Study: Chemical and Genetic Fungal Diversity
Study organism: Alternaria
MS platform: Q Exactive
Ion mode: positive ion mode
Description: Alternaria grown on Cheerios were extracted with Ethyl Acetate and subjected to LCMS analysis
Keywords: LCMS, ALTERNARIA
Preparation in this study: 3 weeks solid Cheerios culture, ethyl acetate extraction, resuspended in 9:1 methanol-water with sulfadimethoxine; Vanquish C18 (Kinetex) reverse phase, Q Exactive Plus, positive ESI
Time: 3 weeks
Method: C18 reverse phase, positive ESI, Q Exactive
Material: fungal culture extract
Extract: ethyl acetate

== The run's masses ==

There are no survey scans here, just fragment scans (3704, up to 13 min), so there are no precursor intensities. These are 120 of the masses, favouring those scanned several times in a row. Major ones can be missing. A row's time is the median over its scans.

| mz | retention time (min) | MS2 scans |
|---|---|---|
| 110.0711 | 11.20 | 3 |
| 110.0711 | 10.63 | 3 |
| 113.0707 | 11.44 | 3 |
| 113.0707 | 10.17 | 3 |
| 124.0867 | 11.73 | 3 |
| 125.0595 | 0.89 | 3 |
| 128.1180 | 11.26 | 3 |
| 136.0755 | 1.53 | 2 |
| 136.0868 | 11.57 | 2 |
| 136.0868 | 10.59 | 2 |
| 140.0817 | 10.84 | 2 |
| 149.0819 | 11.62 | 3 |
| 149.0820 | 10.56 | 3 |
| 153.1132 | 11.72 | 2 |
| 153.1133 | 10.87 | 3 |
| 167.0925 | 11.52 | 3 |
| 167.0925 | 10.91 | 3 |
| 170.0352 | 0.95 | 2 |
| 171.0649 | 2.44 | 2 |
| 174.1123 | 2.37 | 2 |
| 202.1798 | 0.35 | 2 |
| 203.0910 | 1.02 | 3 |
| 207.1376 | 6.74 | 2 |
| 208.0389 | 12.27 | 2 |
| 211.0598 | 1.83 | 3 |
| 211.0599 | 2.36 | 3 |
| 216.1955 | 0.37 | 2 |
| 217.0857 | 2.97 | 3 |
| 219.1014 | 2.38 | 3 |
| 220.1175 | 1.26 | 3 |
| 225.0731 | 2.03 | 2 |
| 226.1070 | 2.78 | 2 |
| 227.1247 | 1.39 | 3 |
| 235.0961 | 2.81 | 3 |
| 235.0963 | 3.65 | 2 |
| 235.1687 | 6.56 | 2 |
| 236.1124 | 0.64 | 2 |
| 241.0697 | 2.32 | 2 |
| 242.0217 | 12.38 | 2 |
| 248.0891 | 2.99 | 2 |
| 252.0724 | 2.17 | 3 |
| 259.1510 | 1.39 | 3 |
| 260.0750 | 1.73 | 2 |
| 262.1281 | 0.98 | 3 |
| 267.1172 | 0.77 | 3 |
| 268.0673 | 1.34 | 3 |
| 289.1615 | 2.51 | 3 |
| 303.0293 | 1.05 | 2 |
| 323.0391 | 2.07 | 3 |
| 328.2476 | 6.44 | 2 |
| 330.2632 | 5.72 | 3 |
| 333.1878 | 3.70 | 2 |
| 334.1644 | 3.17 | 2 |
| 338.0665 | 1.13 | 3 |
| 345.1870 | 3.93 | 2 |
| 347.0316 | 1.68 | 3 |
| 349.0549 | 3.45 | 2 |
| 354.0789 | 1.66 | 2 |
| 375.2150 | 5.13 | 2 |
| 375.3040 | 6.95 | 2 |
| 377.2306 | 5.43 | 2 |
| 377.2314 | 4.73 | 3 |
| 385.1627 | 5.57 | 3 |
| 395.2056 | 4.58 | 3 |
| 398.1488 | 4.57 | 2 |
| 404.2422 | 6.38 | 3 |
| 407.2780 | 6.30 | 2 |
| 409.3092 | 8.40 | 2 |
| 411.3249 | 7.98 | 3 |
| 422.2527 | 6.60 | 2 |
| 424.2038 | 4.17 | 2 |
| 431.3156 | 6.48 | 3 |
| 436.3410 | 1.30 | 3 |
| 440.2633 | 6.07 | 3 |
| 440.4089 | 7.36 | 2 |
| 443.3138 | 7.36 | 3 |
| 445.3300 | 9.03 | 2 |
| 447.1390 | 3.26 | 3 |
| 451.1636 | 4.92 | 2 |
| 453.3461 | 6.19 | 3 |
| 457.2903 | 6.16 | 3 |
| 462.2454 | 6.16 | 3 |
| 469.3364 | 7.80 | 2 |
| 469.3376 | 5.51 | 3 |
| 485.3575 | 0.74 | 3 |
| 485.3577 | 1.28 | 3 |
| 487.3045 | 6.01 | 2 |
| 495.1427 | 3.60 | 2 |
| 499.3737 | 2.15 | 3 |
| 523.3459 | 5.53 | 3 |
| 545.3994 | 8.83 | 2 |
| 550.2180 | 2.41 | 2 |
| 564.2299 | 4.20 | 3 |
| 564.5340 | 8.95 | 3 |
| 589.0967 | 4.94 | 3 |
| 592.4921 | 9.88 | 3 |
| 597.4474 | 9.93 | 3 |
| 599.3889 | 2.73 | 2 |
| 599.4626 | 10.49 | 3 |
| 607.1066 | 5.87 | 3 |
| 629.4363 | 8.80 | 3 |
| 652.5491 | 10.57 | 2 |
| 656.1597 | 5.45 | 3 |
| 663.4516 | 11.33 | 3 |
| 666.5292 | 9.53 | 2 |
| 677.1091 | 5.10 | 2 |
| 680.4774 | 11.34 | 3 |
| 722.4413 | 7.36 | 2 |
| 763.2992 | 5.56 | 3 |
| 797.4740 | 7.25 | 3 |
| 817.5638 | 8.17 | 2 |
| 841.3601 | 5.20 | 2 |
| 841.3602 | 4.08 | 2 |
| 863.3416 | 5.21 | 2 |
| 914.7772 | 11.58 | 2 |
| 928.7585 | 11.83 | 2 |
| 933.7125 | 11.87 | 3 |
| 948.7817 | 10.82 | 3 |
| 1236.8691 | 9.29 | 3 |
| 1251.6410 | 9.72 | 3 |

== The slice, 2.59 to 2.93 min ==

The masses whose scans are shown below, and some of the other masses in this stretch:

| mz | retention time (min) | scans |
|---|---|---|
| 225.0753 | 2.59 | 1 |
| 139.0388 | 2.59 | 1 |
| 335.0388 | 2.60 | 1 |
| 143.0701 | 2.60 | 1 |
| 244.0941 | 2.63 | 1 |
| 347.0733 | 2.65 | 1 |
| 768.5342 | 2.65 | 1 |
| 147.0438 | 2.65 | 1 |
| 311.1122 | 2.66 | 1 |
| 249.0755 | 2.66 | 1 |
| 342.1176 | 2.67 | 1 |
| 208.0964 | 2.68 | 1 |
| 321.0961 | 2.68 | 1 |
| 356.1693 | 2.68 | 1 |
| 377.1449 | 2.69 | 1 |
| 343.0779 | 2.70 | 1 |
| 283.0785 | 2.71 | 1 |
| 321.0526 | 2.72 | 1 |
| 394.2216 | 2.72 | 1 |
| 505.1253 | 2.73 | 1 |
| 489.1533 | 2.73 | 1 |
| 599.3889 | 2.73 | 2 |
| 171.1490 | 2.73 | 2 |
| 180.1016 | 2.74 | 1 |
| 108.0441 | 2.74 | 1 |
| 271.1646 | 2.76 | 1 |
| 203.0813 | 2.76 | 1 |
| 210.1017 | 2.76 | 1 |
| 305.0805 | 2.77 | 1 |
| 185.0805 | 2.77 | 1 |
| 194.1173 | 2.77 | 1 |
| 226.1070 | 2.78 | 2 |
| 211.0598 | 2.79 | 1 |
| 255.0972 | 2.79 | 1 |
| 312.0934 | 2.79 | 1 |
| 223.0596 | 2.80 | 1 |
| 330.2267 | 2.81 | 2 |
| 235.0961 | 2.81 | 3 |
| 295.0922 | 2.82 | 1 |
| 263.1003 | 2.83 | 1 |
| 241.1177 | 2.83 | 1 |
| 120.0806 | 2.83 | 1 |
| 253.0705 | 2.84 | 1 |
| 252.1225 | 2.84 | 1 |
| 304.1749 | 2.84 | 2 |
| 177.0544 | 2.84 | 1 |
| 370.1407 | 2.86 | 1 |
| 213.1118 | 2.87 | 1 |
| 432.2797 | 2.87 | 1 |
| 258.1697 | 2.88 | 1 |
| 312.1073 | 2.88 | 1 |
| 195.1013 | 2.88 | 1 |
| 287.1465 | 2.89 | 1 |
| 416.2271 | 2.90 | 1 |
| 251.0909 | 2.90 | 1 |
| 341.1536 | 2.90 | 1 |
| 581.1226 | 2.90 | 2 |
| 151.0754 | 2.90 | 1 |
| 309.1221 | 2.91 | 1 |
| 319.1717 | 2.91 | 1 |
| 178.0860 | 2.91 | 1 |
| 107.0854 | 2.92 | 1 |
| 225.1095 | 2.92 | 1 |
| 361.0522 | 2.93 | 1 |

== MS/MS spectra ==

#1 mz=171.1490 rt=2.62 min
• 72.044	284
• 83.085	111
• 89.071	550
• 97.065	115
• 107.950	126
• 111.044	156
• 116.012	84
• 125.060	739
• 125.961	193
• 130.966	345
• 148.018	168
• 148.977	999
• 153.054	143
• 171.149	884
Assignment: Tentative composition C9H19N2O+. Much of the strong signal is not assigned to this ion.

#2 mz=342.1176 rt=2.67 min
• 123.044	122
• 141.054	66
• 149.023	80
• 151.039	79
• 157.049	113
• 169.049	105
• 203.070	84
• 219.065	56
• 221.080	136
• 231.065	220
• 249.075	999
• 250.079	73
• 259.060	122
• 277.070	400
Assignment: C15H20NO8+; most likely C15H16O8 as [M+NH4]+. No structure assigned. Confidence 1.00.
Peak assignments:
  123.044 = C7H7O2+
  141.054 = C7H9O3+
  149.023 = C8H5O3+
  151.039 = C8H7O3+
  157.049 = C7H9O4+
  169.049 = C8H9O4+
  203.070 = C12H11O3+
  219.065 = C12H11O4+
  221.080 = C12H13O4+
  231.065 = C13H11O4+
  249.075 = C13H13O5+ (loss of C2H7NO3)
  259.060 = C14H11O5+
  277.070 = C14H13O6+

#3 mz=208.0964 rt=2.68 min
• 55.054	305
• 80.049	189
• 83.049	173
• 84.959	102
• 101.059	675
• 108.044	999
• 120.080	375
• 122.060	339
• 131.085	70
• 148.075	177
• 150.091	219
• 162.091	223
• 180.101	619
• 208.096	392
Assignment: Ion formula C11H14NO3+; adduct and structure open. Confidence 0.99.
Peak assignments:
  55.054 = C4H7+
  80.049 = C5H6N+
  83.049 = C5H7O+
  101.059 = C5H9O2+
  108.044 = C6H6NO+
  120.080 = C8H10N+ (loss of C3H4O3)
  122.060 = C7H8NO+ (loss of C4H6O2)
  131.085 = C10H11+ (loss of CH3NO3)
  148.075 = C9H10NO+ (loss of C2H4O2)
  150.091 = C9H12NO+ (loss of C2H2O2)
  162.091 = C10H12NO+ (loss of CH2O2)
  180.101 = C10H14NO2+ (loss of CO)
  208.096 = C11H14NO3+ (precursor)

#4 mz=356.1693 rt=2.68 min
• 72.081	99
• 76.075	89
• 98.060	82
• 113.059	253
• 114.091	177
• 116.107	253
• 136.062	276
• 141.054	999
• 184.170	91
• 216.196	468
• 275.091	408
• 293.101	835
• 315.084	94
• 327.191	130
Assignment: Tentative composition C17H26NO7+. Confidence 0.80.
Peak assignments:
  72.081 = C4H10N+
  76.075 = C3H10NO+
  98.060 = C5H8NO+
  113.059 = C6H9O2+
  114.091 = C6H12NO+
  116.107 = C6H14NO+
  141.054 = C7H9O3+
  184.170 = C11H22NO+
  275.091 = C15H15O5+
  293.101 = C15H17O6+

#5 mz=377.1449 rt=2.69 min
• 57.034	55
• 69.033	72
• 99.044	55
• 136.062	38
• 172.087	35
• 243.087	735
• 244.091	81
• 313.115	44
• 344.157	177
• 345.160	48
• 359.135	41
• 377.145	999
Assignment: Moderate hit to Riboflavin, Cc1cc2nc3c(=O)[nH]c(=O)nc-3n(CC(O)C(O)C(O)CO)c2cc1C; C17H20N4O6 as [M+H]+. The formula is firmer than the structure. Belongs to Organoheterocyclic compounds / Pteridines and derivatives.
Peak assignments:
  57.034 = C3H5O+
  69.033 = C4H5O+
  99.044 = C5H7O2+
  172.087 = C10H10N3+
  243.087 = C12H11N4O2+
  359.135 = C17H19N4O5+ (loss of H2O)
  377.145 = C17H21N4O6+ (precursor)

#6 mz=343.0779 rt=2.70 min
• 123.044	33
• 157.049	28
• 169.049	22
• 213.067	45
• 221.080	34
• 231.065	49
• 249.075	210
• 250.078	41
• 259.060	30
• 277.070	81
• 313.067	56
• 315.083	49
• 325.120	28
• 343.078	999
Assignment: Tentative composition C16H16NaO7+. Confidence 0.57.
Peak assignments:
  123.044 = C7H7O2+
  157.049 = C7H9O4+
  169.049 = C8H9O4+
  221.080 = C12H13O4+
  231.065 = C13H11O4+
  249.075 = C13H13O5+ (loss of C3H3NaO2)
  259.060 = C14H11O5+ (loss of C2H5NaO2)
  277.070 = C14H13O6+ (loss of C2H3NaO)
  313.067 = C15H14NaO6+ (loss of CH2O)
  315.083 = C15H16NaO6+ (loss of CO)
  343.078 = C16H16NaO7+ (precursor)

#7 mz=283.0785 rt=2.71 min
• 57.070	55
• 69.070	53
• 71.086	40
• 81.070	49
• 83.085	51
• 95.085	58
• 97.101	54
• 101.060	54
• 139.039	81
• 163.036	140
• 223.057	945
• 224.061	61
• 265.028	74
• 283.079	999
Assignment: C11H16NaO7+; most likely C11H16O7 as [M+Na]+. No structure assigned. Confidence 0.97.
Peak assignments:
  57.070 = C4H9+
  69.070 = C5H9+
  71.086 = C5H11+
  81.070 = C6H9+
  83.085 = C6H11+
  95.085 = C7H11+
  97.101 = C7H13+
  101.060 = C5H9O2+
  139.039 = C7H7O3+
  163.036 = C7H8NaO3+
  223.057 = C9H12NaO5+ (loss of C2H4O2)
  283.079 = C11H16NaO7+ (precursor)

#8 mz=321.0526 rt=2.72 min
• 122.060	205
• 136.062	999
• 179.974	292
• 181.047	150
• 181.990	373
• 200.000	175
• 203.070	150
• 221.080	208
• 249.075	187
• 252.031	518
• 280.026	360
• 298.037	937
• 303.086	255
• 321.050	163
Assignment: Probably not a sample metabolite as such: iron adduct ion, FeC13H17N2O4+. Confidence 0.72.

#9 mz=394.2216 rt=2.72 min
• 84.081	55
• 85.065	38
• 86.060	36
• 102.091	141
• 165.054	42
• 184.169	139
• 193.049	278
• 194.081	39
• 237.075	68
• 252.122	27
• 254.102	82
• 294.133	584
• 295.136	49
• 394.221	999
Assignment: Tentative composition C21H32NO6+. Confidence 0.83.
Peak assignments:
  84.081 = C5H10N+
  85.065 = C5H9O+
  86.060 = C4H8NO+
  102.091 = C5H12NO+
  165.054 = C9H9O3+
  184.169 = C11H22NO+
  193.049 = C10H9O4+
  194.081 = C10H12NO3+
  237.075 = C12H13O5+
  252.122 = C13H18NO4+
  254.102 = C12H16NO5+
  294.133 = C15H20NO5+
  394.221 = C21H32NO6+ (precursor)

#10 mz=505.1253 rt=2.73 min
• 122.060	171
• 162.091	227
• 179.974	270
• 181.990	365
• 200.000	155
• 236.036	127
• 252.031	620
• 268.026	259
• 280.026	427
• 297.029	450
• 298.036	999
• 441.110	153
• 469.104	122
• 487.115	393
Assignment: Probably not a sample metabolite as such: iron adduct ion, FeC16H35NO11S+. Confidence 0.80.

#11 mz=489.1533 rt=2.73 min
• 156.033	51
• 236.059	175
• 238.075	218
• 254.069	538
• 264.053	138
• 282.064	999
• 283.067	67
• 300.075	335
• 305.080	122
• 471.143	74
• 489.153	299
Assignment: Ion C19H19F2N10O4+; neutral C19H18F2N10O4, RDBE 15; structure open.
Peak assignments:
  236.059 = C6H8F2N5O3+
  238.075 = C6H10F2N5O3+
  254.069 = C6H10F2N5O4+
  282.064 = C11H5FN9+
  300.075 = C11H7FN9O+
  305.080 = C9H11F2N6O4+
  471.143 = C19H17F2N10O3+ (loss of H2O)
  489.153 = C19H19F2N10O4+ (precursor)

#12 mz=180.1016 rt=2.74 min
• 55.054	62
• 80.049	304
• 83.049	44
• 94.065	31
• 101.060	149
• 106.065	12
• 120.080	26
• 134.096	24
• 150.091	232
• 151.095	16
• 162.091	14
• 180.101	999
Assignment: Ion formula C10H14NO2+; adduct and structure open. Confidence 1.00.
Peak assignments:
  55.054 = C4H7+
  80.049 = C5H6N+
  83.049 = C5H7O+ (loss of C5H7NO)
  94.065 = C6H8N+ (loss of C4H6O2)
  101.060 = C5H9O2+ (loss of C5H5N)
  106.065 = C7H8N+ (loss of C3H6O2)
  120.080 = C8H10N+ (loss of C2H4O2)
  134.096 = C9H12N+ (loss of CH2O2)
  150.091 = C9H12NO+ (loss of CH2O)
  162.091 = C10H12NO+ (loss of H2O)
  180.101 = C10H14NO2+ (precursor)

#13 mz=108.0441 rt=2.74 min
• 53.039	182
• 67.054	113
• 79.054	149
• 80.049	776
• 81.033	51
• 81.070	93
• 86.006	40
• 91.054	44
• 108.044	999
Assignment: Ion formula C6H6NO+; adduct and structure open. Confidence 0.92.
Peak assignments:
  53.039 = C4H5+ (loss of C2HNO)
  80.049 = C5H6N+ (loss of CO)
  81.033 = C5H5O+ (loss of HCN)
  108.044 = C6H6NO+ (precursor)

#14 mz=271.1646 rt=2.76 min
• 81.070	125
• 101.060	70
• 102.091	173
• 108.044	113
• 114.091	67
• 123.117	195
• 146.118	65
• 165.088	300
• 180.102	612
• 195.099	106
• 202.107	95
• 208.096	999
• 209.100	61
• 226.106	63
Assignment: C13H23N2O4+; most likely C13H19NO4 as [M+NH4]+. No structure assigned. Confidence 0.73.
Peak assignments:
  81.070 = C6H9+
  101.060 = C5H9O2+
  102.091 = C5H12NO+
  108.044 = C6H6NO+
  114.091 = C6H12NO+
  123.117 = C9H15+
  146.118 = C7H16NO2+
  180.102 = C10H14NO2+ (loss of C3H9NO2)
  202.107 = C9H16NO4+ (loss of C4H7N)
  208.096 = C11H14NO3+

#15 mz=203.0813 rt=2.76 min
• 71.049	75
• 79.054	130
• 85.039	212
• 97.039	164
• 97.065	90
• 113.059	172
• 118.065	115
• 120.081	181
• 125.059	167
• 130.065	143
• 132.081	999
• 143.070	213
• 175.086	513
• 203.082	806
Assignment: Ion formula C11H11N2O2+; adduct and structure open. Confidence 0.99.
Peak assignments:
  71.049 = C4H7O+
  79.054 = C6H7+
  85.039 = C3H5N2O+
  97.039 = C4H5N2O+
  118.065 = C8H8N+ (loss of C3H3NO2)
  120.081 = C8H10N+ (loss of C3HNO2)
  125.059 = C7H9O2+ (loss of C4H2N2)
  130.065 = C9H8N+ (loss of C2H3NO2)
  132.081 = C9H10N+ (loss of C2HNO2)
  175.086 = C10H11N2O+ (loss of CO)
  203.082 = C11H11N2O2+ (precursor)

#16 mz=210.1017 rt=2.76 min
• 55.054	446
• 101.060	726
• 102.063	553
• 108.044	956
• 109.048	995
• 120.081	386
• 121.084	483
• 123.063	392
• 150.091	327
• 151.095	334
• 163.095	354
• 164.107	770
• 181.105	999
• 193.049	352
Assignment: Fragments with one fitting formula: 164.107 C10H14NO+, 120.081 C8H10N+, 101.060 C5H9O2+, 55.054 C4H7+. Possible markers: 120.081 (phenylalanine immonium).

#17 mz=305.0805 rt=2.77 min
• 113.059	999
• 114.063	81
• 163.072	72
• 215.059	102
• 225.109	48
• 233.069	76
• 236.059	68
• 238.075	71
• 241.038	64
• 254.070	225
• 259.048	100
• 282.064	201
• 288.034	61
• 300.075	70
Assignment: Fragments with one fitting formula: 113.059 C6H9O2+.

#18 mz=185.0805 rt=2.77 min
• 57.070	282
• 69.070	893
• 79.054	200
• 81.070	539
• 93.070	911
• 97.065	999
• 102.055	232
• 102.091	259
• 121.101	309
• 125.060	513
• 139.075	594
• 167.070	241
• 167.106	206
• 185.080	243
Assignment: C9H13O4+; most likely C9H12O4 as [M+H]+. No structure assigned. Confidence 0.84.
Peak assignments:
  57.070 = C4H9+
  69.070 = C5H9+
  79.054 = C6H7+
  81.070 = C6H9+
  93.070 = C7H9+ (loss of C2H4O4)
  97.065 = C6H9O+ (loss of C3H4O3)
  125.060 = C7H9O2+ (loss of C2H4O2)
  139.075 = C8H11O2+ (loss of CH2O2)
  167.070 = C9H11O3+ (loss of H2O)
  185.080 = C9H13O4+ (precursor)

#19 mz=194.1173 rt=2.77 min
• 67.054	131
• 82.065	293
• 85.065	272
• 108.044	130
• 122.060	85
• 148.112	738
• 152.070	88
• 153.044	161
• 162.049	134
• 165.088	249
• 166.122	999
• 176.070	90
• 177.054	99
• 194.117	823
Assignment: Ion formula C11H16NO2+; adduct and structure open. Confidence 0.99.
Peak assignments:
  67.054 = C5H7+
  82.065 = C5H8N+
  85.065 = C5H9O+
  108.044 = C6H6NO+ (loss of C5H10O)
  122.060 = C7H8NO+ (loss of C4H8O)
  148.112 = C10H14N+ (loss of CH2O2)
  152.070 = C8H10NO2+ (loss of C3H6)
  166.122 = C10H16NO+ (loss of CO)
  194.117 = C11H16NO2+ (precursor)

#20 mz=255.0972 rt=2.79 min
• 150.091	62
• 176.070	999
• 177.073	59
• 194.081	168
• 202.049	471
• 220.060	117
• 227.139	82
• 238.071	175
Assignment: Ion formula C11H15N2O5+; adduct and structure open. Confidence 1.00.
Peak assignments:
  150.091 = C9H12NO+
  176.070 = C10H10NO2+ (loss of CH5NO3)
  194.081 = C10H12NO3+ (loss of CH3NO2)
  202.049 = C11H8NO3+ (loss of 2 H2O + NH3)
  220.060 = C11H10NO4+ (loss of H2O + NH3)
  238.071 = C11H12NO5+ (loss of NH3)

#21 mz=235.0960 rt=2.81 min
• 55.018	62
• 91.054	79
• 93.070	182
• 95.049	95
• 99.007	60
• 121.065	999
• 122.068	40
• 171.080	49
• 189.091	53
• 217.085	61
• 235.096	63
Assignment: Ion formula C13H15O4+; adduct and structure open. Confidence 1.00.
Peak assignments:
  55.018 = C3H3O+
  91.054 = C7H7+
  93.070 = C7H9+
  95.049 = C6H7O+
  99.007 = C4H3O3+
  121.065 = C8H9O+
  171.080 = C12H11O+ (loss of CH2O2 + H2O)
  189.091 = C12H13O2+ (loss of CH2O2)
  217.085 = C13H13O3+ (loss of H2O)
  235.096 = C13H15O4+ (precursor)

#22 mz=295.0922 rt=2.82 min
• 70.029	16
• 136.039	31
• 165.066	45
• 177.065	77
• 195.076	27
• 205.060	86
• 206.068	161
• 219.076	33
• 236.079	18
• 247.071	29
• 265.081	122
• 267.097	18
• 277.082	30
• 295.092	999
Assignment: Tentative composition C13H15N2O6+. Confidence 0.78.
Peak assignments:
  70.029 = C3H4NO+
  136.039 = C7H6NO2+
  165.066 = C8H9N2O2+
  177.065 = C9H9N2O2+
  195.076 = C9H11N2O3+
  205.060 = C10H9N2O3+ (loss of C3H6O3)
  206.068 = C10H10N2O3+•
  219.076 = C11H11N2O3+ (loss of C2H4O3)
  236.079 = C11H12N2O4+•
  247.071 = C12H11N2O4+ (loss of CH4O2)
  265.081 = C12H13N2O5+ (loss of CH2O)
  267.097 = C12H15N2O5+ (loss of CO)
  277.082 = C13H13N2O5+ (loss of H2O)
  295.092 = C13H15N2O6+ (precursor)

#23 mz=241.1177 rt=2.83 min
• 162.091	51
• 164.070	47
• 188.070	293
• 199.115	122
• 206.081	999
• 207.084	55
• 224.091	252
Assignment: C11H17N2O4+; most likely C11H13NO4 as [M+NH4]+. No structure assigned. Confidence 0.96.
Peak assignments:
  162.091 = C10H12NO+ (loss of CH5NO3)
  164.070 = C9H10NO2+ (loss of C2H7NO2)
  188.070 = C11H10NO2+ (loss of 2 H2O + NH3)
  206.081 = C11H12NO3+ (loss of H2O + NH3)
  224.091 = C11H14NO4+ (loss of NH3)

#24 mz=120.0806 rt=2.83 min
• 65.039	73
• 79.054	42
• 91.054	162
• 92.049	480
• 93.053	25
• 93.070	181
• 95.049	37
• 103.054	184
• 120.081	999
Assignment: Ion formula C8H10N+; adduct and structure open. Confidence 1.00.
Peak assignments:
  65.039 = C5H5+ (loss of C3H5N)
  79.054 = C6H7+ (loss of C2H3N)
  91.054 = C7H7+ (loss of CH3N)
  92.049 = C6H6N+ (loss of C2H4)
  93.070 = C7H9+ (loss of HCN)
  103.054 = C8H7+ (loss of NH3)
  120.081 = C8H10N+ (precursor)

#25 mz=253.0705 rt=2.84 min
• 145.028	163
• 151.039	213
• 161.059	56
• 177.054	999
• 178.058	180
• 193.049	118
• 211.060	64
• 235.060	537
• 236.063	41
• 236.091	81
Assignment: C12H13O6+; most likely C12H12O6 as [M+H]+. No structure assigned. Confidence 0.90.
Peak assignments:
  145.028 = C9H5O2+
  151.039 = C8H7O3+
  161.059 = C10H9O2+ (loss of C2H4O4)
  177.054 = C10H9O3+ (loss of C2H4O3)
  193.049 = C10H9O4+ (loss of C2H4O2)
  211.060 = C10H11O5+ (loss of C2H2O)
  235.060 = C12H11O5+ (loss of H2O)

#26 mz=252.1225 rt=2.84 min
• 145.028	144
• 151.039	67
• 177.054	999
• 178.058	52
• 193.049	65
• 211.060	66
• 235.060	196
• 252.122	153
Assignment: Ion formula C13H18NO4+; adduct and structure open. Confidence 0.97. Class: Cinnamic acids and derivatives.
Peak assignments:
  151.039 = C8H7O3+
  177.054 = C10H9O3+ (loss of C3H9NO)
  193.049 = C10H9O4+ (loss of C3H9N)
  252.122 = C13H18NO4+ (precursor)

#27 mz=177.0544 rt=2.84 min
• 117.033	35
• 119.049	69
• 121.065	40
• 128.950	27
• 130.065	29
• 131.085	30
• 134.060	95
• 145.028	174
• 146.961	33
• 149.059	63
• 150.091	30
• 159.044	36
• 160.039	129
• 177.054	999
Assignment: Ion formula C10H9O3+; adduct and structure open. Confidence 0.99.
Peak assignments:
  117.033 = C8H5O+ (loss of C2H4O2)
  119.049 = C8H7O+ (loss of C2H2O2)
  121.065 = C8H9O+ (loss of C2O2)
  145.028 = C9H5O2+ (loss of CH4O)
  149.059 = C9H9O2+ (loss of CO)
  159.044 = C10H7O2+ (loss of H2O)
  177.054 = C10H9O3+ (precursor)

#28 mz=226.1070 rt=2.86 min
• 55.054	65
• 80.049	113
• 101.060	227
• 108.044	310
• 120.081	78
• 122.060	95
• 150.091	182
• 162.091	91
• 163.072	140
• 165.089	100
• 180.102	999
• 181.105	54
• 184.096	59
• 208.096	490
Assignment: C11H16NO4+; most likely C11H15NO4 as [M+H]+. No structure assigned. Confidence 0.99.
Ranked candidates for C11H15NO4 [M+H]+:
  5-[2-formyl-5-(hydroxymethyl)pyrrol-1-yl]pentanoic acid, O=Cc1ccc(CO)n1CCCCC(=O)O (in silico): 0.11
  something else: 0.89
Peak assignments:
  55.054 = C4H7+
  80.049 = C5H6N+
  101.060 = C5H9O2+
  108.044 = C6H6NO+
  120.081 = C8H10N+
  122.060 = C7H8NO+
  150.091 = C9H12NO+ (loss of C2H4O3)
  162.091 = C10H12NO+ (loss of CH2O2 + H2O)
  180.102 = C10H14NO2+ (loss of CH2O2)
  184.096 = C9H14NO3+ (loss of C2H2O)
  208.096 = C11H14NO3+ (loss of H2O)

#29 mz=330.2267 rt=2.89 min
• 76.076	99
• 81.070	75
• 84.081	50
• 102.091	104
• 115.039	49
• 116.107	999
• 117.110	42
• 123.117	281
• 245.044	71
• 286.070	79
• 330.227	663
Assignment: C17H32NO5+; most likely C17H31NO5 as [M+H]+. No structure assigned. Confidence 0.94. Class: Fatty Acyls.
Ranked candidates for C17H31NO5 [M+H]+:
  COCCN1C(C)(C)CC(OC(=O)CCCC(=O)O)CC1(C)C (in silico): 0.09
  COCCN1C(C)(C)CC(OC(=O)CCC(=O)OC)CC1(C)C (in silico): 0.06
  something else: 0.85
Peak assignments:
  76.076 = C3H10NO+
  81.070 = C6H9+
  84.081 = C5H10N+
  102.091 = C5H12NO+
  115.039 = C5H7O3+
  116.107 = C6H14NO+
  123.117 = C9H15+
  330.227 = C17H32NO5+ (precursor)

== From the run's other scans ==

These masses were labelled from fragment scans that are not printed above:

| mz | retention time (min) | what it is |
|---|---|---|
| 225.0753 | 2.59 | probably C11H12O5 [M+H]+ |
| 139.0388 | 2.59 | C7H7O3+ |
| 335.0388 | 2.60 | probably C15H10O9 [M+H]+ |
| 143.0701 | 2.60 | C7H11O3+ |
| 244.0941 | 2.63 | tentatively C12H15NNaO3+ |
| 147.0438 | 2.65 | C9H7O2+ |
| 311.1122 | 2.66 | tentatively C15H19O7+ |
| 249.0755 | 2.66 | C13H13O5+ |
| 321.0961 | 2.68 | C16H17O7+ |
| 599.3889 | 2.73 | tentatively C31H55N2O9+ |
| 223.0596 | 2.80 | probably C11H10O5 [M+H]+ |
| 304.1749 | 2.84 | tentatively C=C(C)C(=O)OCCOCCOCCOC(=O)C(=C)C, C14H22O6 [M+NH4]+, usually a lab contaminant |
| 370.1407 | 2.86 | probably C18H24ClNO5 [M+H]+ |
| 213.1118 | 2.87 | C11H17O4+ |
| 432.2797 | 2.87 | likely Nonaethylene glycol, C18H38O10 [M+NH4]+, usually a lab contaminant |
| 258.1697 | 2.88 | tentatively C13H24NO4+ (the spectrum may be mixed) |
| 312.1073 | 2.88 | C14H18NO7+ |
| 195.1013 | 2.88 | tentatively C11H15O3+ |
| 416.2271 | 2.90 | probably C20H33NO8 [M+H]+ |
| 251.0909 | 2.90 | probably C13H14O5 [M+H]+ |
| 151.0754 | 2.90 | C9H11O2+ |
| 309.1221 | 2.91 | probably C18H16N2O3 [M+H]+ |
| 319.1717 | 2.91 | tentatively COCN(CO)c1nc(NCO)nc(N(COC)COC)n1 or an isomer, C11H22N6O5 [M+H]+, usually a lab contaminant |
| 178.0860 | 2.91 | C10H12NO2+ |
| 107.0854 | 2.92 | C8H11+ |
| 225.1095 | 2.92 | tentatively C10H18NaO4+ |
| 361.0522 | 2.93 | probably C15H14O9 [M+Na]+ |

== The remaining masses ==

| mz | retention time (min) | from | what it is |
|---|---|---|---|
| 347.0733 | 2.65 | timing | probably [M+Na]+ of the molecule that gives 342.1176 (C15H16O8) |
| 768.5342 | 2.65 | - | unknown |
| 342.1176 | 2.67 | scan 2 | probably C15H16O8 [M+NH4]+ |
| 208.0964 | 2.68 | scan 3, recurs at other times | C11H14NO3+ (perhaps background, or a peak's tail) |
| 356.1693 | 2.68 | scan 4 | tentatively C17H26NO7+ |
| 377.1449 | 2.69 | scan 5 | tentatively Riboflavin or an isomer, C17H20N4O6 [M+H]+ |
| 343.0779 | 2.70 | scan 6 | tentatively C16H16NaO7+ |
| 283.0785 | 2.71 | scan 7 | probably C11H16O7 [M+Na]+ |
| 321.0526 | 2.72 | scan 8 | probably an iron adduct ion |
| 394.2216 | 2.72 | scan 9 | tentatively C21H32NO6+ |
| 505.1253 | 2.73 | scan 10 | probably an iron adduct ion |
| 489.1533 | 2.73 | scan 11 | C19H19F2N10O4+ |
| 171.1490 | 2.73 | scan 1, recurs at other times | tentatively C9H19N2O+ (the spectrum may be mixed) (perhaps background, or a peak's tail) |
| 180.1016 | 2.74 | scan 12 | C10H14NO2+ |
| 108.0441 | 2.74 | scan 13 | C6H6NO+ |
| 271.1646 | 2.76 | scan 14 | probably C13H19NO4 [M+NH4]+ |
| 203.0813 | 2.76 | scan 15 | C11H11N2O2+ |
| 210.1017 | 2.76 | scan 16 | unknown |
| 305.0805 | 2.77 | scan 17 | unknown |
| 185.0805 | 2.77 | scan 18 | probably C9H12O4 [M+H]+ |
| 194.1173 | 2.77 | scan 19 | C11H16NO2+ |
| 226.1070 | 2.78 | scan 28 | probably C11H15NO4 [M+H]+ |
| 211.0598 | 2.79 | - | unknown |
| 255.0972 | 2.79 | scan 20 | C11H15N2O5+ |
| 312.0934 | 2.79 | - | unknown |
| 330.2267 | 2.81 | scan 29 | probably C17H31NO5 [M+H]+ |
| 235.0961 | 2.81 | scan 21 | C13H15O4+ |
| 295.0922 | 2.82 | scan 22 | tentatively C13H15N2O6+ |
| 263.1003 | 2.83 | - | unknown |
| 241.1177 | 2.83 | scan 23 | probably C11H13NO4 [M+NH4]+ |
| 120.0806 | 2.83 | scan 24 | C8H10N+ |
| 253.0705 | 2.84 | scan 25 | probably C12H12O6 [M+H]+ |
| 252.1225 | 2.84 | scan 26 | C13H18NO4+ |
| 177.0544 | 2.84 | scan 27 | C10H9O3+ |
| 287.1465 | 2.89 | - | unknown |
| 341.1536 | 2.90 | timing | probably [M+Na]+ of the molecule that gives 319.1717 (tentatively COCN(CO)c1nc(NCO)nc(N(COC)COC)n1 or an isomer), usually a lab contaminant |
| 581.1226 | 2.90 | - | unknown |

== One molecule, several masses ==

- At 2.67 min, 2 masses probably come from one molecule, C15H16O8: 342.1176 [M+NH4]+ and 347.0733 [M+Na]+.
- At 2.91 min, 2 masses probably come from one molecule, tentatively COCN(CO)c1nc(NCO)nc(N(COC)COC)n1 or an isomer (C11H22N6O5), usually a lab contaminant: 319.1717 [M+H]+ and 341.1536 [M+Na]+.